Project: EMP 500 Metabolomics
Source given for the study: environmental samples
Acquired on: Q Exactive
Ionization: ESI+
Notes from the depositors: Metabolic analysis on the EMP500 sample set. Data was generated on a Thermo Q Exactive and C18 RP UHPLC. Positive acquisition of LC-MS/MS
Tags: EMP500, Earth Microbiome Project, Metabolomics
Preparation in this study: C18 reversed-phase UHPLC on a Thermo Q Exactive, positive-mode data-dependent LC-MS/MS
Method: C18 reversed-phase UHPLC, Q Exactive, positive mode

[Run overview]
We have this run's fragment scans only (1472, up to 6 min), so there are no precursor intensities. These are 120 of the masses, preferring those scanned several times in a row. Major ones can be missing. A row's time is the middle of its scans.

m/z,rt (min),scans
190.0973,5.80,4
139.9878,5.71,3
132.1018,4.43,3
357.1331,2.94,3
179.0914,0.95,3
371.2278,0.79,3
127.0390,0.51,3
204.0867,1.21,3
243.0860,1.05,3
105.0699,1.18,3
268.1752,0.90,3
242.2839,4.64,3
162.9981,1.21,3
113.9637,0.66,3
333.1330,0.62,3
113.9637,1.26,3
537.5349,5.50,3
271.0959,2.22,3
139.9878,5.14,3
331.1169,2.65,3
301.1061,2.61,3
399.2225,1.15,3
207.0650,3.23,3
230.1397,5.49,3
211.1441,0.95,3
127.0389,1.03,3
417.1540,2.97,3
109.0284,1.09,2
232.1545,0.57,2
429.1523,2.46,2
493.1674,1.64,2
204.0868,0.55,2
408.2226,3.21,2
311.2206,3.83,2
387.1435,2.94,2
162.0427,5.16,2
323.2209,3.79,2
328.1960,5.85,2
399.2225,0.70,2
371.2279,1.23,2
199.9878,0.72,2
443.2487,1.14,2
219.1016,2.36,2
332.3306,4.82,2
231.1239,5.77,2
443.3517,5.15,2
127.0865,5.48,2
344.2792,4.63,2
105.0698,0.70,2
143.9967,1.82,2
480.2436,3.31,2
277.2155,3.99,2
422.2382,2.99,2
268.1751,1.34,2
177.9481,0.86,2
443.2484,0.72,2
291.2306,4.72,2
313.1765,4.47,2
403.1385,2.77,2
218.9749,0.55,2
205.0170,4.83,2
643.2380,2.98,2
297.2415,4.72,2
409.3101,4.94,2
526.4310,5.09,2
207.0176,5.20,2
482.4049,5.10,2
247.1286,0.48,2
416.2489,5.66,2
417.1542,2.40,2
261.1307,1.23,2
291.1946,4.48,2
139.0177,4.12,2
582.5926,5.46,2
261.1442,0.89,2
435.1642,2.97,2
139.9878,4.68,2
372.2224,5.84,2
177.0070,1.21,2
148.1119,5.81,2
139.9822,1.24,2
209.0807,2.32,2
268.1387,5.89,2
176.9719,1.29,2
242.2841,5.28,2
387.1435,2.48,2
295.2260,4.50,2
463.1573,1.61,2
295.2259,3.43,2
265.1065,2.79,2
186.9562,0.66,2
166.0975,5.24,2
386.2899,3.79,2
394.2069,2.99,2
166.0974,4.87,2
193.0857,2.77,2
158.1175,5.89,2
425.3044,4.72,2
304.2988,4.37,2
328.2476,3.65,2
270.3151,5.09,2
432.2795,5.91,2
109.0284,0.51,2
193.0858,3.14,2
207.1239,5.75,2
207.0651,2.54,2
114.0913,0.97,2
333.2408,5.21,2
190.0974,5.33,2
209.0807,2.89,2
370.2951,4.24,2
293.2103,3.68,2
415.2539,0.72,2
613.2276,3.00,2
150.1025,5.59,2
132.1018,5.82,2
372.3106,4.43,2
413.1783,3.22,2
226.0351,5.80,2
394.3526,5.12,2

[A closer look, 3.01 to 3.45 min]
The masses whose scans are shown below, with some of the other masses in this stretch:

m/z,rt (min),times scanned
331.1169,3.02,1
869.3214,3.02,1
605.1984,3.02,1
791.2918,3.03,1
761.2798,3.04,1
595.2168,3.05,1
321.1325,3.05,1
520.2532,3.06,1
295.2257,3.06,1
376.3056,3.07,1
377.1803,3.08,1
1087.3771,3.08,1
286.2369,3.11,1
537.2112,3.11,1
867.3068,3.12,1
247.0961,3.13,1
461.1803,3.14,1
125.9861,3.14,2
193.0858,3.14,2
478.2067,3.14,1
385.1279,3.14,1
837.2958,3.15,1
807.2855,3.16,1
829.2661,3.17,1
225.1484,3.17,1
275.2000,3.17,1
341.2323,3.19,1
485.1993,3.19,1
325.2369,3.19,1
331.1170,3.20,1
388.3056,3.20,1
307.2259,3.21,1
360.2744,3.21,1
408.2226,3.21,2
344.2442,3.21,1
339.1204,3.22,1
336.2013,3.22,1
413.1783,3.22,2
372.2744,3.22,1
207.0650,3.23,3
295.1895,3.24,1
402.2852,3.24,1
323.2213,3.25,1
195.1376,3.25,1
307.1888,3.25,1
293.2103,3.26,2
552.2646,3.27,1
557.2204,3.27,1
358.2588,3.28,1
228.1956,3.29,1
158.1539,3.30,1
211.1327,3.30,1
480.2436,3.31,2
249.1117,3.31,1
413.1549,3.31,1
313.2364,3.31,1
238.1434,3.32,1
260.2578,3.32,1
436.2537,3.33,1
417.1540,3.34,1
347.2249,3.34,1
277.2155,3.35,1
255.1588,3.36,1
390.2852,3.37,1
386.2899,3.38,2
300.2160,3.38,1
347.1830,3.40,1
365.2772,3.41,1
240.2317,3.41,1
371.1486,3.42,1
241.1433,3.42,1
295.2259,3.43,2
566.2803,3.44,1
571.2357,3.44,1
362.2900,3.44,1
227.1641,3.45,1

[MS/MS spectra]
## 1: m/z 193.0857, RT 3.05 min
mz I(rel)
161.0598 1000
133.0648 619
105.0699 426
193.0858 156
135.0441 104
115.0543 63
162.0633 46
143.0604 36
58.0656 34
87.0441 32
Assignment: Composition C11H13O3+; not identified further. Likely class: Phenols.
Fragment ions:
- 105.0699 C8H9+ (C3H4O3 lost)
- 115.0543 C9H7+ (C2H6O3 lost)
- 133.0648 C9H9O+ (C2H4O2 lost)
- 135.0441 C8H7O2+ (C3H6O lost)
- 161.0598 C10H9O2+ (CH4O lost)
- 193.0858 precursor

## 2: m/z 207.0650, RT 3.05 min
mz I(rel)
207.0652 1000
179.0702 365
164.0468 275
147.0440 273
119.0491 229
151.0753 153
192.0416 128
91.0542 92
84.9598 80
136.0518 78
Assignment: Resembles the [M+H-H2O]+ spectrum of 3,4-Dimethoxycinnamic acid (COc1ccc(C=CC(=O)O)cc1OC, m/z 191.0703); the precursor differs by +O. Ion formula C11H11O4+. Treat the relationship as a lead only.
Fragment ions:
- 91.0542 C7H7+ (C4H4O4 lost)
- 119.0491 C8H7O+ (C3H4O3 lost)
- 136.0518 C8H8O2+•
- 147.0440 C9H7O2+ (C2H4O2 lost)
- 151.0753 C9H11O2+ (C2O2 lost)
- 164.0468 C9H8O3+•
- 179.0702 C10H11O3+ (CO lost)
- 192.0416 C10H8O4+•
- 207.0652 precursor

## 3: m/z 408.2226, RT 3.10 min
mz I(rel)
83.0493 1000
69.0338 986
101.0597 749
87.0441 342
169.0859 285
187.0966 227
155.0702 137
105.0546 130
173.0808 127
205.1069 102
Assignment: C18H34NO9+; most likely C18H30O9 as [M+NH4]+. No structure assigned. Likely class: Carboxylic acids and derivatives.
Fragment ions:
- 69.0338 C4H5O+
- 83.0493 C5H7O+
- 87.0441 C4H7O2+
- 101.0597 C5H9O2+
- 105.0546 C4H9O3+
- 155.0702 C8H11O3+
- 169.0859 C9H13O3+
- 173.0808 C8H13O4+
- 187.0966 C9H15O4+
- 205.1069 C9H17O5+

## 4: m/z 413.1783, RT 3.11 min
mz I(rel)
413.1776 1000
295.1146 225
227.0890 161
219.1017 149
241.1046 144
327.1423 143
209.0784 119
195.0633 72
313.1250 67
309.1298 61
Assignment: Comes out with scan 3, and the two masses fit one molecule, C18H30O9, as [M+NH4]+ there and [M+Na]+ here. So this ion is probably C18H30NaO9+.
Fragment ions:
- 195.0633 C8H12NaO4+
- 209.0784 C9H14NaO4+
- 219.1017 C13H15O3+
- 227.0890 C9H16NaO5+ (C9H14O4 lost)
- 241.1046 C10H18NaO5+ (C8H12O4 lost)
- 295.1146 C13H20NaO6+ (C5H10O3 lost)
- 309.1298 C14H22NaO6+ (C4H8O3 lost)
- 313.1250 C13H22NaO7+ (C5H8O2 lost)
- 413.1776 precursor

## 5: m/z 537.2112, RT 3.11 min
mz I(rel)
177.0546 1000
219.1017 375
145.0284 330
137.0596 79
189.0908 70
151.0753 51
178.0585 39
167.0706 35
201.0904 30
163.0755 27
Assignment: Composition C30H33O9+; not identified further.
Fragment ions:
- 137.0596 C8H9O2+
- 145.0284 C9H5O2+
- 151.0753 C9H11O2+
- 177.0546 C10H9O3+
- 189.0908 C12H13O2+
- 219.1017 C13H15O3+

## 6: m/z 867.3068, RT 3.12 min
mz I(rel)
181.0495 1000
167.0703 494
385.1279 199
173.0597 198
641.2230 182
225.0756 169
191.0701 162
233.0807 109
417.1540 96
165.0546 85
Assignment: C44H51O18+; most likely C44H50O18 as [M+H]+. No structure assigned.
Chance of each structure for C44H50O18 [M+H]+:
- COc1cc(C(=O)C(CO)Oc2c(OC)cc(C3OCC4C(c5cc(OC)c(OC(CO)C(=O)c6cc(OC)c(O)c(OC)c6)c(OC)c5)OCC34)cc2OC)cc(OC)c1O (in silico): 0.13
- other: 0.87
Fragment ions:
- 165.0546 C9H9O3+
- 167.0703 C9H11O3+
- 173.0597 C11H9O2+
- 181.0495 C9H9O4+
- 191.0701 C11H11O3+
- 225.0756 C11H13O5+
- 233.0807 C13H13O4+
- 385.1279 C21H21O7+
- 417.1540 C22H25O8+
- 641.2230 C33H37O13+

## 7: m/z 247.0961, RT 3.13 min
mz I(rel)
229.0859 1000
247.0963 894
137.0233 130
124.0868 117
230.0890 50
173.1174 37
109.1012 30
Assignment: Tentatively Marmesin, CC(C)(O)C1Cc2cc3ccc(=O)oc3cc2O1 (C14H14O4, [M+H]+). Likely class: Coumarins and derivatives.
Chance of each structure for C14H14O4 [M+H]+:
- Marmesin, CC(C)(O)C1Cc2cc3ccc(=O)oc3cc2O1: 0.55
- Aegelinol, CC1(C)Oc2cc3oc(=O)ccc3cc2CC1O: 0.07
- CC1(C)Oc2ccc3oc(=O)ccc3c2CC1O: 0.03
- other: 0.35
Fragment ions:
- 137.0233 C7H5O3+ (C7H10O lost)
- 229.0859 C14H13O3+ (H2O lost)
- 247.0963 precursor

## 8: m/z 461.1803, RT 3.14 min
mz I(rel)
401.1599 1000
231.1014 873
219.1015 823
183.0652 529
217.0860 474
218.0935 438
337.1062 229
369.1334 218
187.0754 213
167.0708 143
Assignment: Composition C24H29O9+; not identified further.
Fragment ions:
- 167.0708 C9H11O3+
- 183.0652 C9H11O4+
- 187.0754 C12H11O2+
- 217.0860 C13H13O3+
- 218.0935 C13H14O3+•
- 219.1015 C13H15O3+
- 231.1014 C14H15O3+
- 369.1334 C21H21O6+ (C3H8O3 lost)
- 401.1599 C22H25O7+ (C2H4O2 lost)

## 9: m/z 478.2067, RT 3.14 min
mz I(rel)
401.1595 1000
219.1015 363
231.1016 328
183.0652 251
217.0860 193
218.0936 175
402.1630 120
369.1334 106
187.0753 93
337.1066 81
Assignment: C24H32NO9+; most likely C24H28O9 as [M+NH4]+. No structure assigned.
Fragment ions:
- 183.0652 C9H11O4+
- 187.0753 C12H11O2+
- 217.0860 C13H13O3+
- 218.0936 C13H14O3+•
- 219.1015 C13H15O3+
- 231.1016 C14H15O3+
- 369.1334 C21H21O6+
- 401.1595 C22H25O7+ (C2H7NO2 lost)

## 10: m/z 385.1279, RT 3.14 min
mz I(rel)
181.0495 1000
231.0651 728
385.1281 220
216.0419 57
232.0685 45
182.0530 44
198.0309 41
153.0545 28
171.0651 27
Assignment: C21H21O7+; most likely C21H20O7 as [M+H]+. No structure assigned.
Fragment ions:
- 181.0495 C9H9O4+
- 231.0651 C13H11O4+ (C8H10O3 lost)
- 385.1281 precursor

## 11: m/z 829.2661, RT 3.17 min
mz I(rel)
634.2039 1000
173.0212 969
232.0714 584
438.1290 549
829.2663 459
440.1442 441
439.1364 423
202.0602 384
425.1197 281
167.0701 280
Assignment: No formula scored well. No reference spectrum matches.

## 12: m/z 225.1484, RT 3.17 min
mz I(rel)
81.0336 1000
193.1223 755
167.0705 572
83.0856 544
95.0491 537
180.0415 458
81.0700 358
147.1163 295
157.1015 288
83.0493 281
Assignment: C13H21O3+; most likely C13H20O3 as [M+H]+. No structure assigned.
Chance of each structure for C13H20O3 [M+H]+:
- methyl 8-(furan-2-yl)octanoate, COC(=O)CCCCCCCc1ccco1: 0.20
- other: 0.80
Fragment ions:
- 81.0336 C5H5O+ (C8H16O2 lost)
- 81.0700 C6H9+ (C7H12O3 lost)
- 83.0493 C5H7O+ (C8H14O2 lost)
- 83.0856 C6H11+ (C7H10O3 lost)
- 95.0491 C6H7O+ (C7H14O2 lost)
- 147.1163 C11H15+ (C2H6O3 lost)
- 157.1015 C12H13+
- 167.0705 C9H11O3+ (C4H10 lost)
- 193.1223 C12H17O2+ (CH4O lost)

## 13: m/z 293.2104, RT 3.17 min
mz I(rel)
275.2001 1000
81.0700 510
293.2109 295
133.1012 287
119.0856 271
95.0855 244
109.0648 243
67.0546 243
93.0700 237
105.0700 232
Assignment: Composition C18H29O3+; not identified further. Likely class: Fatty Acyls.
Fragment ions:
- 67.0546 C5H7+
- 81.0700 C6H9+
- 93.0700 C7H9+
- 95.0855 C7H11+ (C11H18O3 lost)
- 105.0700 C8H9+ (C10H20O3 lost)
- 109.0648 C7H9O+ (C11H20O2 lost)
- 119.0856 C9H11+ (C9H18O3 lost)
- 133.1012 C10H13+ (C8H16O3 lost)
- 275.2001 C18H27O2+ (H2O lost)
- 293.2109 precursor

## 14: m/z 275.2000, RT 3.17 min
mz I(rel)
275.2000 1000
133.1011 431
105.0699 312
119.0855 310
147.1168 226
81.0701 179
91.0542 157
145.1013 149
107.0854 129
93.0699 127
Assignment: Composition C18H27O2+; not identified further. Likely class: Fatty Acyls.
Fragment ions:
- 81.0701 C6H9+ (C12H18O2 lost)
- 91.0542 C7H7+ (C11H20O2 lost)
- 93.0699 C7H9+ (C11H18O2 lost)
- 105.0699 C8H9+ (C10H18O2 lost)
- 107.0854 C8H11+ (C10H16O2 lost)
- 119.0855 C9H11+ (C9H16O2 lost)
- 133.1011 C10H13+ (C8H14O2 lost)
- 145.1013 C11H13+ (C7H14O2 lost)
- 147.1168 C11H15+ (C7H12O2 lost)
- 275.2000 precursor

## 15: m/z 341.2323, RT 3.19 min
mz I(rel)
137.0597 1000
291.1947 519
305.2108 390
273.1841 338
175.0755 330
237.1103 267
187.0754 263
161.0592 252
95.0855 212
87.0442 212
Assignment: Best ion formula, uncertain: C19H33O5+.
Fragment ions:
- 87.0442 C4H7O2+
- 95.0855 C7H11+
- 137.0597 C8H9O2+
- 161.0592 C10H9O2+
- 175.0755 C11H11O2+
- 187.0754 C12H11O2+
- 273.1841 C18H25O2+
- 291.1947 C18H27O3+
- 305.2108 C19H29O3+ (2 H2O lost)

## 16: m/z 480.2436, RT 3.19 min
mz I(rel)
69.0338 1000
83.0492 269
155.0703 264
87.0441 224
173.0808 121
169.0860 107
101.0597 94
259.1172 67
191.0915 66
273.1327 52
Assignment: C21H38NO11+; most likely C21H34O11 as [M+NH4]+. No structure assigned. Likely class: Carboxylic acids and derivatives.
Fragment ions:
- 69.0338 C4H5O+
- 83.0492 C5H7O+
- 87.0441 C4H7O2+
- 101.0597 C5H9O2+
- 155.0703 C8H11O3+
- 169.0860 C9H13O3+
- 173.0808 C8H13O4+
- 191.0915 C8H15O5+
- 259.1172 C12H19O6+
- 273.1327 C13H21O6+

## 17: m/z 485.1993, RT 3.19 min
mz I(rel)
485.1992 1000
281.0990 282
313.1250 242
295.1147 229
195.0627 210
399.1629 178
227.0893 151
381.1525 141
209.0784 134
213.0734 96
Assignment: C21H34NaO11+; most likely C21H34O11 as [M+Na]+. No structure assigned. Likely class: Carboxylic acids and derivatives.
Chance of each structure for C21H34O11 [M+Na]+:
- COC(=O)CC(C)OC(=O)CC(C)OC(=O)CC(C)OC(=O)CC(C)OC(=O)CC(C)O (in silico): 0.20
- other: 0.80
Fragment ions:
- 195.0627 C8H12NaO4+
- 209.0784 C9H14NaO4+
- 213.0734 C8H14NaO5+
- 227.0893 C9H16NaO5+
- 281.0990 C12H18NaO6+
- 295.1147 C13H20NaO6+ (C8H14O5 lost)
- 313.1250 C13H22NaO7+ (C8H12O4 lost)
- 485.1992 precursor

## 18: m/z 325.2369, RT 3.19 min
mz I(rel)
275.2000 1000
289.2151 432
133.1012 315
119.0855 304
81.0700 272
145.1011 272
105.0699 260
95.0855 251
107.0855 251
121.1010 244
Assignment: Composition C19H33O4+; not identified further.
Fragment ions:
- 81.0700 C6H9+
- 95.0855 C7H11+
- 105.0699 C8H9+
- 107.0855 C8H11+
- 119.0855 C9H11+
- 121.1010 C9H13+
- 133.1012 C10H13+ (C9H20O4 lost)
- 145.1011 C11H13+
- 275.2000 C18H27O2+
- 289.2151 C19H29O2+ (2 H2O lost)

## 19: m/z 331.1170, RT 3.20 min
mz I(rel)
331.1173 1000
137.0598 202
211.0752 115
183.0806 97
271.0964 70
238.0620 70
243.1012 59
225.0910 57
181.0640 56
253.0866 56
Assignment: C18H19O6+; most likely C18H18O6 as [M+H]+. No structure assigned.
Fragment ions:
- 137.0598 C8H9O2+ (C10H10O4 lost)
- 181.0640 C13H9O+ (C5H10O5 lost)
- 183.0806 C13H11O+ (C5H8O5 lost)
- 211.0752 C14H11O2+ (C4H8O4 lost)
- 225.0910 C15H13O2+ (C3H6O4 lost)
- 238.0620 C15H10O3+•
- 243.1012 C15H15O3+ (C3H4O3 lost)
- 253.0866 C16H13O3+ (C2H6O3 lost)
- 271.0964 C16H15O4+ (C2H4O2 lost)
- 331.1173 precursor

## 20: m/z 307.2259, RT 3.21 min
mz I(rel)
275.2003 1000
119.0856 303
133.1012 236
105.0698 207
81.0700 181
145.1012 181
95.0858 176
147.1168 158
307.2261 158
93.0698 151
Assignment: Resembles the [M+H-2H2O]+ spectrum of FA 18:2;O3 (m/z 293.2111); the precursor differs by +CH2. That gives C19H31O3+. Most simply one more CH2 (methylated form or homolog), position undetermined. The scaffold is a hypothesis.
Fragment ions:
- 81.0700 C6H9+
- 93.0698 C7H9+
- 95.0858 C7H11+
- 105.0698 C8H9+
- 119.0856 C9H11+ (C10H20O3 lost)
- 133.1012 C10H13+ (C9H18O3 lost)
- 145.1012 C11H13+ (C8H18O3 lost)
- 147.1168 C11H15+ (C8H16O3 lost)
- 275.2003 C18H27O2+ (CH4O lost)
- 307.2261 precursor

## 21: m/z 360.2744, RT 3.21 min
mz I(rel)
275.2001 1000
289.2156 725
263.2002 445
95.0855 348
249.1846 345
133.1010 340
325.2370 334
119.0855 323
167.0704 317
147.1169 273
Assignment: Tentatively the lipid FA 18:2;O3 methyl ester (C19H34O5, [M+NH4]+).
Fragment ions:
- 95.0855 C7H11+
- 119.0855 C9H11+
- 133.1010 C10H13+
- 147.1169 C11H15+
- 167.0704 C9H11O3+
- 249.1846 C16H25O2+
- 263.2002 C17H27O2+
- 275.2001 C18H27O2+
- 289.2156 C19H29O2+
- 325.2370 C19H33O4+ (H2O + NH3 lost)

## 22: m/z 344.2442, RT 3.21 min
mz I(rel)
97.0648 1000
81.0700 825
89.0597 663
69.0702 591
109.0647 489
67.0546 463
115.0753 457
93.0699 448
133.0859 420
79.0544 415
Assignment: Composition C18H34NO5+; not identified further.
Fragment ions:
- 67.0546 C5H7+
- 69.0702 C5H9+
- 79.0544 C6H7+
- 81.0700 C6H9+
- 93.0699 C7H9+
- 97.0648 C6H9O+
- 109.0647 C7H9O+
- 115.0753 C6H11O2+

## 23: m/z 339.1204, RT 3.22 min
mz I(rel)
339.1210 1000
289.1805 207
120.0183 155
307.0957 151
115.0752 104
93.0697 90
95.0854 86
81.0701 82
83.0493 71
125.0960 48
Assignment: Best ion formula, uncertain: C18H20NaO5+.
Fragment ions:
- 81.0701 C6H9+
- 83.0493 C5H7O+
- 93.0697 C7H9+
- 95.0854 C7H11+
- 115.0752 C6H11O2+
- 125.0960 C8H13O+
- 307.0957 C17H16NaO4+ (CH4O lost)
- 339.1210 precursor

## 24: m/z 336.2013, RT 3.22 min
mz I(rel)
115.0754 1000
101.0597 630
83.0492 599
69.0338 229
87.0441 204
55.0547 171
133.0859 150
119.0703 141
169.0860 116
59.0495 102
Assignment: C15H30NO7+; most likely C15H26O7 as [M+NH4]+. No structure assigned.
Fragment ions:
- 55.0547 C4H7+
- 59.0495 C3H7O+
- 69.0338 C4H5O+
- 83.0492 C5H7O+
- 87.0441 C4H7O2+
- 101.0597 C5H9O2+
- 115.0754 C6H11O2+
- 119.0703 C5H11O3+
- 133.0859 C6H13O3+
- 169.0860 C9H13O3+

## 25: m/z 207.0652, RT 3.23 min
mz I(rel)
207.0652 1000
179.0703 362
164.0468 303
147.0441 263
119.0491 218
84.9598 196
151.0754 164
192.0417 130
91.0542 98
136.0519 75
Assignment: Composition C11H11O4+; not identified further.
Fragment ions:
- 91.0542 C7H7+ (C4H4O4 lost)
- 119.0491 C8H7O+ (C3H4O3 lost)
- 136.0519 C8H8O2+•
- 147.0441 C9H7O2+ (C2H4O2 lost)
- 151.0754 C9H11O2+ (C2O2 lost)
- 164.0468 C9H8O3+•
- 179.0703 C10H11O3+ (CO lost)
- 192.0417 C10H8O4+•
- 207.0652 precursor

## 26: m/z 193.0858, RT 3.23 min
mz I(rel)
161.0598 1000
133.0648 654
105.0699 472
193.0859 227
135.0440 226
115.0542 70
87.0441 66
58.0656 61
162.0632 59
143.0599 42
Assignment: Composition C11H13O3+; not identified further. Likely class: Phenols.
Fragment ions:
- 87.0441 C4H7O2+ (C7H6O lost)
- 105.0699 C8H9+ (C3H4O3 lost)
- 115.0542 C9H7+ (C2H6O3 lost)
- 133.0648 C9H9O+ (C2H4O2 lost)
- 135.0440 C8H7O2+ (C3H6O lost)
- 161.0598 C10H9O2+ (CH4O lost)
- 193.0859 precursor

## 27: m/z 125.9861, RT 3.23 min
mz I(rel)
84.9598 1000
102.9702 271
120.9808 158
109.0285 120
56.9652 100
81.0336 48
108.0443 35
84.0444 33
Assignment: Likely calcium adduct ion: CaC3H4NO2+.

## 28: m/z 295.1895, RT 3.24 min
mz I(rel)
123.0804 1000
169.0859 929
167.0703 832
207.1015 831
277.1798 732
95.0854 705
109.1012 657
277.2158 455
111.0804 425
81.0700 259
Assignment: C17H27O4+; most likely C17H26O4 as [M+H]+. No structure assigned.
Fragment ions:
- 81.0700 C6H9+
- 95.0854 C7H11+
- 109.1012 C8H13+ (C9H14O4 lost)
- 111.0804 C7H11O+ (C10H16O3 lost)
- 123.0804 C8H11O+ (C9H16O3 lost)
- 167.0703 C9H11O3+ (C8H16O lost)
- 169.0859 C9H13O3+ (C8H14O lost)
- 207.1015 C12H15O3+ (C5H12O lost)
- 277.1798 C17H25O3+ (H2O lost)

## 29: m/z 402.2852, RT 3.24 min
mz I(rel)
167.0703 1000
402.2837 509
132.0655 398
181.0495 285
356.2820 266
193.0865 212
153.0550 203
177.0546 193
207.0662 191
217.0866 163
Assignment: Best ion formula, uncertain: C21H40NO6+.
Fragment ions:
- 153.0550 C8H9O3+
- 167.0703 C9H11O3+
- 177.0546 C10H9O3+
- 181.0495 C9H9O4+
- 193.0865 C11H13O3+
- 207.0662 C11H11O4+
- 217.0866 C13H13O3+
- 356.2820 C20H38NO4+ (CH2O2 lost)
- 402.2837 precursor

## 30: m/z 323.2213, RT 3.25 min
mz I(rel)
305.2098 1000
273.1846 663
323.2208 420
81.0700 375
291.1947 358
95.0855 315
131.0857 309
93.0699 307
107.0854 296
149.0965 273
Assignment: Composition C19H31O4+; not identified further.
Fragment ions:
- 81.0700 C6H9+
- 93.0699 C7H9+
- 95.0855 C7H11+
- 107.0854 C8H11+
- 131.0857 C10H11+ (C9H20O4 lost)
- 149.0965 C10H13O+ (C9H18O3 lost)
- 273.1846 C18H25O2+
- 291.1947 C18H27O3+ (CH4O lost)
- 305.2098 C19H29O3+ (H2O lost)
- 323.2208 precursor

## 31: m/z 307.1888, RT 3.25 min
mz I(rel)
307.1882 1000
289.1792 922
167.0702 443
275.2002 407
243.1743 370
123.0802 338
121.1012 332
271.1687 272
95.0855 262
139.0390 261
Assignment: Composition C18H27O4+; not identified further.
Fragment ions:
- 95.0855 C7H11+
- 121.1012 C9H13+ (C9H14O4 lost)
- 123.0802 C8H11O+ (C10H16O3 lost)
- 139.0390 C7H7O3+ (C11H20O lost)
- 167.0702 C9H11O3+ (C9H16O lost)
- 243.1743 C17H23O+ (CH2O2 + H2O lost)
- 271.1687 C18H23O2+ (2 H2O lost)
- 289.1792 C18H25O3+ (H2O lost)
- 307.1882 precursor

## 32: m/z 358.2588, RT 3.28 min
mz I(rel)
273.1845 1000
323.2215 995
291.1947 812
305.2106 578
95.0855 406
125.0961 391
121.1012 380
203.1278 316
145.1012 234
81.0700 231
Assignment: C19H36NO5+; most likely C19H32O5 as [M+NH4]+. No structure assigned. Likely class: Fatty Acyls.
Fragment ions:
- 81.0700 C6H9+
- 95.0855 C7H11+
- 121.1012 C9H13+
- 125.0961 C8H13O+
- 145.1012 C11H13+
- 203.1278 C10H19O4+ (C9H17NO lost)
- 273.1845 C18H25O2+
- 291.1947 C18H27O3+
- 305.2106 C19H29O3+ (2 H2O + NH3 lost)
- 323.2215 C19H31O4+ (H2O + NH3 lost)

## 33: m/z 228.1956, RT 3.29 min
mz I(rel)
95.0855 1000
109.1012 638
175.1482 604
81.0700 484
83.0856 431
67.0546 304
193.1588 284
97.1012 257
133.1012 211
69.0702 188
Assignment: Composition C13H26NO2+; not identified further. Likely class: Fatty Acyls.
Fragment ions:
- 67.0546 C5H7+ (C8H19NO2 lost)
- 69.0702 C5H9+ (C8H17NO2 lost)
- 81.0700 C6H9+ (C7H17NO2 lost)
- 83.0856 C6H11+ (C7H15NO2 lost)
- 95.0855 C7H11+ (C6H15NO2 lost)
- 97.1012 C7H13+ (C6H13NO2 lost)
- 109.1012 C8H13+ (C5H13NO2 lost)
- 133.1012 C10H13+
- 175.1482 C13H19+ (2 H2O + NH3 lost)
- 193.1588 C13H21O+ (H2O + NH3 lost)

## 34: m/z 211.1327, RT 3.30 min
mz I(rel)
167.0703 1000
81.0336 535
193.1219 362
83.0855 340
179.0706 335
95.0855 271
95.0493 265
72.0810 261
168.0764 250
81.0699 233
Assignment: Neutral losses: H2O to 193.1219. Small ions: 95.0855 C7H11+, 83.0855 C6H11+, 81.0699 C6H9+, 72.0810 C4H10N+. No formula scored well. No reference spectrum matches.

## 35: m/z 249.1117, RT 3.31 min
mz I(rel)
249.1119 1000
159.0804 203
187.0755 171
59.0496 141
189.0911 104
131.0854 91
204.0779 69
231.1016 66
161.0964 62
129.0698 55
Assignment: Composition C14H17O4+; not identified further.
Fragment ions:
- 59.0496 C3H7O+ (C11H10O3 lost)
- 129.0698 C10H9+ (C4H8O4 lost)
- 131.0854 C10H11+ (C4H6O4 lost)
- 159.0804 C11H11O+ (C3H6O3 lost)
- 161.0964 C11H13O+ (C3H4O3 lost)
- 187.0755 C12H11O2+ (C2H6O2 lost)
- 189.0911 C12H13O2+ (C2H4O2 lost)
- 204.0779 C12H12O3+•
- 231.1016 C14H15O3+ (H2O lost)
- 249.1119 precursor

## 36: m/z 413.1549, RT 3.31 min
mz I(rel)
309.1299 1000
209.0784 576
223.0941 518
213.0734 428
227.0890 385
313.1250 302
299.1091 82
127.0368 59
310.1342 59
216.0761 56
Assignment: Best ion formula, uncertain: C21H26NaO7+.
Chance of each structure for C21H26O7 [M+Na]+:
- C=CCc1cc(OC)c(OC(CO)C(O)c2ccc(O)c(OC)c2)c(OC)c1 (in silico): 0.11
- C=CCc1cc(OC)c(OC(C)C(O)c2cc(O)c(O)c(OC)c2)c(OC)c1 (in silico): 0.03
- other: 0.86
Fragment ions:
- 127.0368 C4H8NaO3+
- 209.0784 C9H14NaO4+
- 213.0734 C8H14NaO5+
- 223.0941 C10H16NaO4+ (C11H10O3 lost)
- 227.0890 C9H16NaO5+ (C12H10O2 lost)
- 299.1091 C12H20NaO7+ (C9H6 lost)
- 309.1299 C14H22NaO6+ (C7H4O lost)
- 313.1250 C13H22NaO7+ (C8H4 lost)

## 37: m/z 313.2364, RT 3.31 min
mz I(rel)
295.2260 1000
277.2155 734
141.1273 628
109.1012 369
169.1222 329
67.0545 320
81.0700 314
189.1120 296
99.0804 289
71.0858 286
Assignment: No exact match. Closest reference: FA 18:2;O3 ([M+H-H2O]+ 311.2217), shifted by +2.0157 (+H2). Ion formula C18H33O4+. The scaffold is a hypothesis.
Fragment ions:
- 67.0545 C5H7+
- 71.0858 C5H11+
- 81.0700 C6H9+
- 99.0804 C6H11O+
- 109.1012 C8H13+
- 277.2155 C18H29O2+ (2 H2O lost)
- 295.2260 C18H31O3+ (H2O lost)

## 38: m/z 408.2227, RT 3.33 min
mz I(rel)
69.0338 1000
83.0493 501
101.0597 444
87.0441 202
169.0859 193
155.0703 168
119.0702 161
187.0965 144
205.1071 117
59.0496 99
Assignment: C18H34NO9+; most likely C18H30O9 as [M+NH4]+. No structure assigned. Likely class: Carboxylic acids and derivatives.
Fragment ions:
- 59.0496 C3H7O+
- 69.0338 C4H5O+
- 83.0493 C5H7O+
- 87.0441 C4H7O2+
- 101.0597 C5H9O2+
- 119.0702 C5H11O3+
- 155.0703 C8H11O3+
- 169.0859 C9H13O3+
- 187.0965 C9H15O4+
- 205.1071 C9H17O5+

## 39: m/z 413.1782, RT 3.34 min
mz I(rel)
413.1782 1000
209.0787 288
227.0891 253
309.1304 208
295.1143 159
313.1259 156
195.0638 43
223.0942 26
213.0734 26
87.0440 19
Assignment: This mass peaks at the same time as that of scan 3, and together they fit one molecule, C18H30O9, as [M+NH4]+ there and [M+Na]+ here. So this ion is probably C18H30NaO9+.
Chance of each structure for C18H30O9 [M+Na]+:
- CCOC(=O)CC(C)OC(=O)CC(C)OC(=O)CC(C)OC(=O)CC(C)O (in silico): 0.19
- other: 0.81
Fragment ions:
- 87.0440 C4H7O2+
- 195.0638 C8H12NaO4+
- 209.0787 C9H14NaO4+
- 213.0734 C8H14NaO5+
- 223.0942 C10H16NaO4+ (C8H14O5 lost)
- 227.0891 C9H16NaO5+ (C9H14O4 lost)
- 295.1143 C13H20NaO6+ (C5H10O3 lost)
- 309.1304 C14H22NaO6+ (C4H8O3 lost)
- 313.1259 C13H22NaO7+ (C5H8O2 lost)
- 413.1782 precursor

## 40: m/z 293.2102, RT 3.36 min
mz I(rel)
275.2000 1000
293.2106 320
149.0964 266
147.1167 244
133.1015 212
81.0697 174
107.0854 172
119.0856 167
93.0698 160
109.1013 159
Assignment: C18H29O3+; most likely C18H28O3 as [M+H]+. No structure assigned.
Chance of each structure for C18H28O3 [M+H]+:
- 10-OPDA, CCC=CCC1C=CC(=O)C1CCCCCCCC(=O)O: 0.10
- 8-[3-oxo-2-[(E)-pent-2-enyl]cyclopenten-1-yl]octanoic acid, CCC=CCC1=C(CCCCCCCC(=O)O)CCC1=O: 0.10
- other: 0.80
Fragment ions:
- 81.0697 C6H9+
- 93.0698 C7H9+
- 107.0854 C8H11+ (C10H18O3 lost)
- 109.1013 C8H13+ (C10H16O3 lost)
- 119.0856 C9H11+ (C9H18O3 lost)
- 133.1015 C10H13+ (C8H16O3 lost)
- 147.1167 C11H15+ (C7H14O3 lost)
- 149.0964 C10H13O+ (C8H16O2 lost)
- 275.2000 C18H27O2+ (H2O lost)
- 293.2106 precursor

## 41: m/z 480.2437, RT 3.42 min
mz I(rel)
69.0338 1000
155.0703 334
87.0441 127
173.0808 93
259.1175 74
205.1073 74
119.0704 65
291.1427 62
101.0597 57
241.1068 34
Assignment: C21H38NO11+; most likely C21H34O11 as [M+NH4]+. No structure assigned. Likely class: Carboxylic acids and derivatives.
Chance of each structure for C21H34O11 [M+NH4]+:
- COC(=O)CC(C)OC(=O)CC(C)OC(=O)CC(C)OC(=O)CC(C)OC(=O)CC(C)O (in silico): 0.20
- other: 0.80
Fragment ions:
- 69.0338 C4H5O+
- 87.0441 C4H7O2+
- 101.0597 C5H9O2+
- 119.0704 C5H11O3+
- 155.0703 C8H11O3+
- 173.0808 C8H13O4+
- 205.1073 C9H17O5+
- 259.1175 C12H19O6+
- 291.1427 C13H23O7+ (C8H15NO4 lost)

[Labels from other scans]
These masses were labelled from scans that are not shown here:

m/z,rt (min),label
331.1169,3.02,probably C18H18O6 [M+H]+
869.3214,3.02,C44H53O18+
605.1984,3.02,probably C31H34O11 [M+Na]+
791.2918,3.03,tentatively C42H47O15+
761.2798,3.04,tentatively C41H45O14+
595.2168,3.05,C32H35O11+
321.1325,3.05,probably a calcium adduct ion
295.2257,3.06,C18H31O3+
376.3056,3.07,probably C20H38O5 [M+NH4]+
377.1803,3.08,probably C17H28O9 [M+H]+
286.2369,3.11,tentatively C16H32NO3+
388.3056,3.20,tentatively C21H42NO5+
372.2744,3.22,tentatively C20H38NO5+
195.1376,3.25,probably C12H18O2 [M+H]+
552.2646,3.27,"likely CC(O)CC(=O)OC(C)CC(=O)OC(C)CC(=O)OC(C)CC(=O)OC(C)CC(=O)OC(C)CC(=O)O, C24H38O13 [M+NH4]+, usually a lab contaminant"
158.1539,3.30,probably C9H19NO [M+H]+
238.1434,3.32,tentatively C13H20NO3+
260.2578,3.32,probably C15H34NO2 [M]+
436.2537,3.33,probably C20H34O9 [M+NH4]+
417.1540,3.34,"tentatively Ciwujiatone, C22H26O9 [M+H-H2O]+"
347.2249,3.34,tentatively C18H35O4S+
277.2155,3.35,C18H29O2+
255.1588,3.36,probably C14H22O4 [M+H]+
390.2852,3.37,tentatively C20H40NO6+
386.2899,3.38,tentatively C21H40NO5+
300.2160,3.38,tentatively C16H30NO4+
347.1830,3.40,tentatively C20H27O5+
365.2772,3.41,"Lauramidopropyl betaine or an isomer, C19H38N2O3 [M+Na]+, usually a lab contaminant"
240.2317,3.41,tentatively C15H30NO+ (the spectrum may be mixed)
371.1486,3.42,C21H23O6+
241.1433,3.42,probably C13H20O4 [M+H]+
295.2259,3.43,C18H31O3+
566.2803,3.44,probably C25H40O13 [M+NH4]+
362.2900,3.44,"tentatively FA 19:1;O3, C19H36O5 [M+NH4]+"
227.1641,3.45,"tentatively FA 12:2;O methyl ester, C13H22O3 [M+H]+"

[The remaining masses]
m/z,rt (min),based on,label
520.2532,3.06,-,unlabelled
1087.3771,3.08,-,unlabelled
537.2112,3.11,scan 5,C30H33O9+
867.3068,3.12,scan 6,probably C44H50O18 [M+H]+
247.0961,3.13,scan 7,"tentatively Marmesin, C14H14O4 [M+H]+"
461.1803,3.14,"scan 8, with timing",probably [M+H]+ of the molecule that gives 478.2067 (C24H28O9)
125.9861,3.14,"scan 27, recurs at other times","probably a calcium adduct ion (perhaps background, or a peak's tail)"
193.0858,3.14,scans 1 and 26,C11H13O3+
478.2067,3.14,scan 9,probably C24H28O9 [M+NH4]+
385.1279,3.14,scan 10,probably C21H20O7 [M+H]+
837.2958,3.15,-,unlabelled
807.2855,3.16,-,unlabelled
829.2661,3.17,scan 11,unlabelled
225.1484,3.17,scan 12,probably C13H20O3 [M+H]+
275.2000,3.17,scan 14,C18H27O2+
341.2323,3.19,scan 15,tentatively C19H33O5+
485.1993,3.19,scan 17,probably C21H34O11 [M+Na]+
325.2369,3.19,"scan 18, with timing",probably [M+H-H2O]+ of the molecule that gives 360.2744 (tentatively FA 18:2;O3 methyl ester)
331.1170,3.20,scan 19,probably C18H18O6 [M+H]+
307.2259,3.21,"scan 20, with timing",probably [M+H-2H2O]+ of the molecule that gives 360.2744 (tentatively FA 18:2;O3 methyl ester)
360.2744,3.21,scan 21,"tentatively FA 18:2;O3 methyl ester, C19H34O5 [M+NH4]+"
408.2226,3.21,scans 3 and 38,probably C18H30O9 [M+NH4]+
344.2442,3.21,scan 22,C18H34NO5+
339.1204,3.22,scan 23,tentatively C18H20NaO5+
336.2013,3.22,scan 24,probably C15H26O7 [M+NH4]+
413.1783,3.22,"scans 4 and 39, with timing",probably [M+Na]+ of the molecule that gives 408.2226 (C18H30O9)
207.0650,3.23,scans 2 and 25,C11H11O4+
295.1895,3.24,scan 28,probably C17H26O4 [M+H]+
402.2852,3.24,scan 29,tentatively C21H40NO6+
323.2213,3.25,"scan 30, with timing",probably [M+H-H2O]+ of the molecule that gives 358.2588 (C19H32O5)
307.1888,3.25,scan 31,C18H27O4+
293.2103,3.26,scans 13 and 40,probably C18H28O3 [M+H]+
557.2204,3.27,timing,"probably [M+Na]+ of the molecule that gives 552.2646 (C24H38O13), usually a lab contaminant"
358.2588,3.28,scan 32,probably C19H32O5 [M+NH4]+
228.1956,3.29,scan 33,C13H26NO2+
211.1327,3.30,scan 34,unlabelled
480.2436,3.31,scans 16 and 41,probably C21H34O11 [M+NH4]+
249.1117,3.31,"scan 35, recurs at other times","C14H17O4+ (perhaps background, or a peak's tail)"
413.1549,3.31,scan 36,tentatively C21H26NaO7+
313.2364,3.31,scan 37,C18H33O4+
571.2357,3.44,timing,probably [M+Na]+ of the molecule that gives 566.2803 (C25H40O13)

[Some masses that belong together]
- At 3.14 min, 2 masses probably come from one molecule, C24H28O9: 478.2067 [M+NH4]+ and 461.1803 [M+H]+.
- At 3.21 min, 3 masses probably come from one molecule, tentatively FA 18:2;O3 methyl ester (C19H34O5): 360.2744 [M+NH4]+, 325.2369 [M+H-H2O]+ and 307.2259 [M+H-2H2O]+.
- At 3.21 min, 2 masses probably come from one molecule, C18H30O9: 408.2226 [M+NH4]+ and 413.1783 [M+Na]+.
- At 3.27 min, 2 masses probably come from one molecule, likely CC(O)CC(=O)OC(C)CC(=O)OC(C)CC(=O)OC(C)CC(=O)OC(C)CC(=O)OC(C)CC(=O)O (C24H38O13), usually a lab contaminant: 552.2646 [M+NH4]+ and 557.2204 [M+Na]+.
- At 3.28 min, 2 masses probably come from one molecule, C19H32O5: 358.2588 [M+NH4]+ and 323.2213 [M+H-H2O]+.
- At 3.44 min, 2 masses probably come from one molecule, C25H40O13: 566.2803 [M+NH4]+ and 571.2357 [M+Na]+.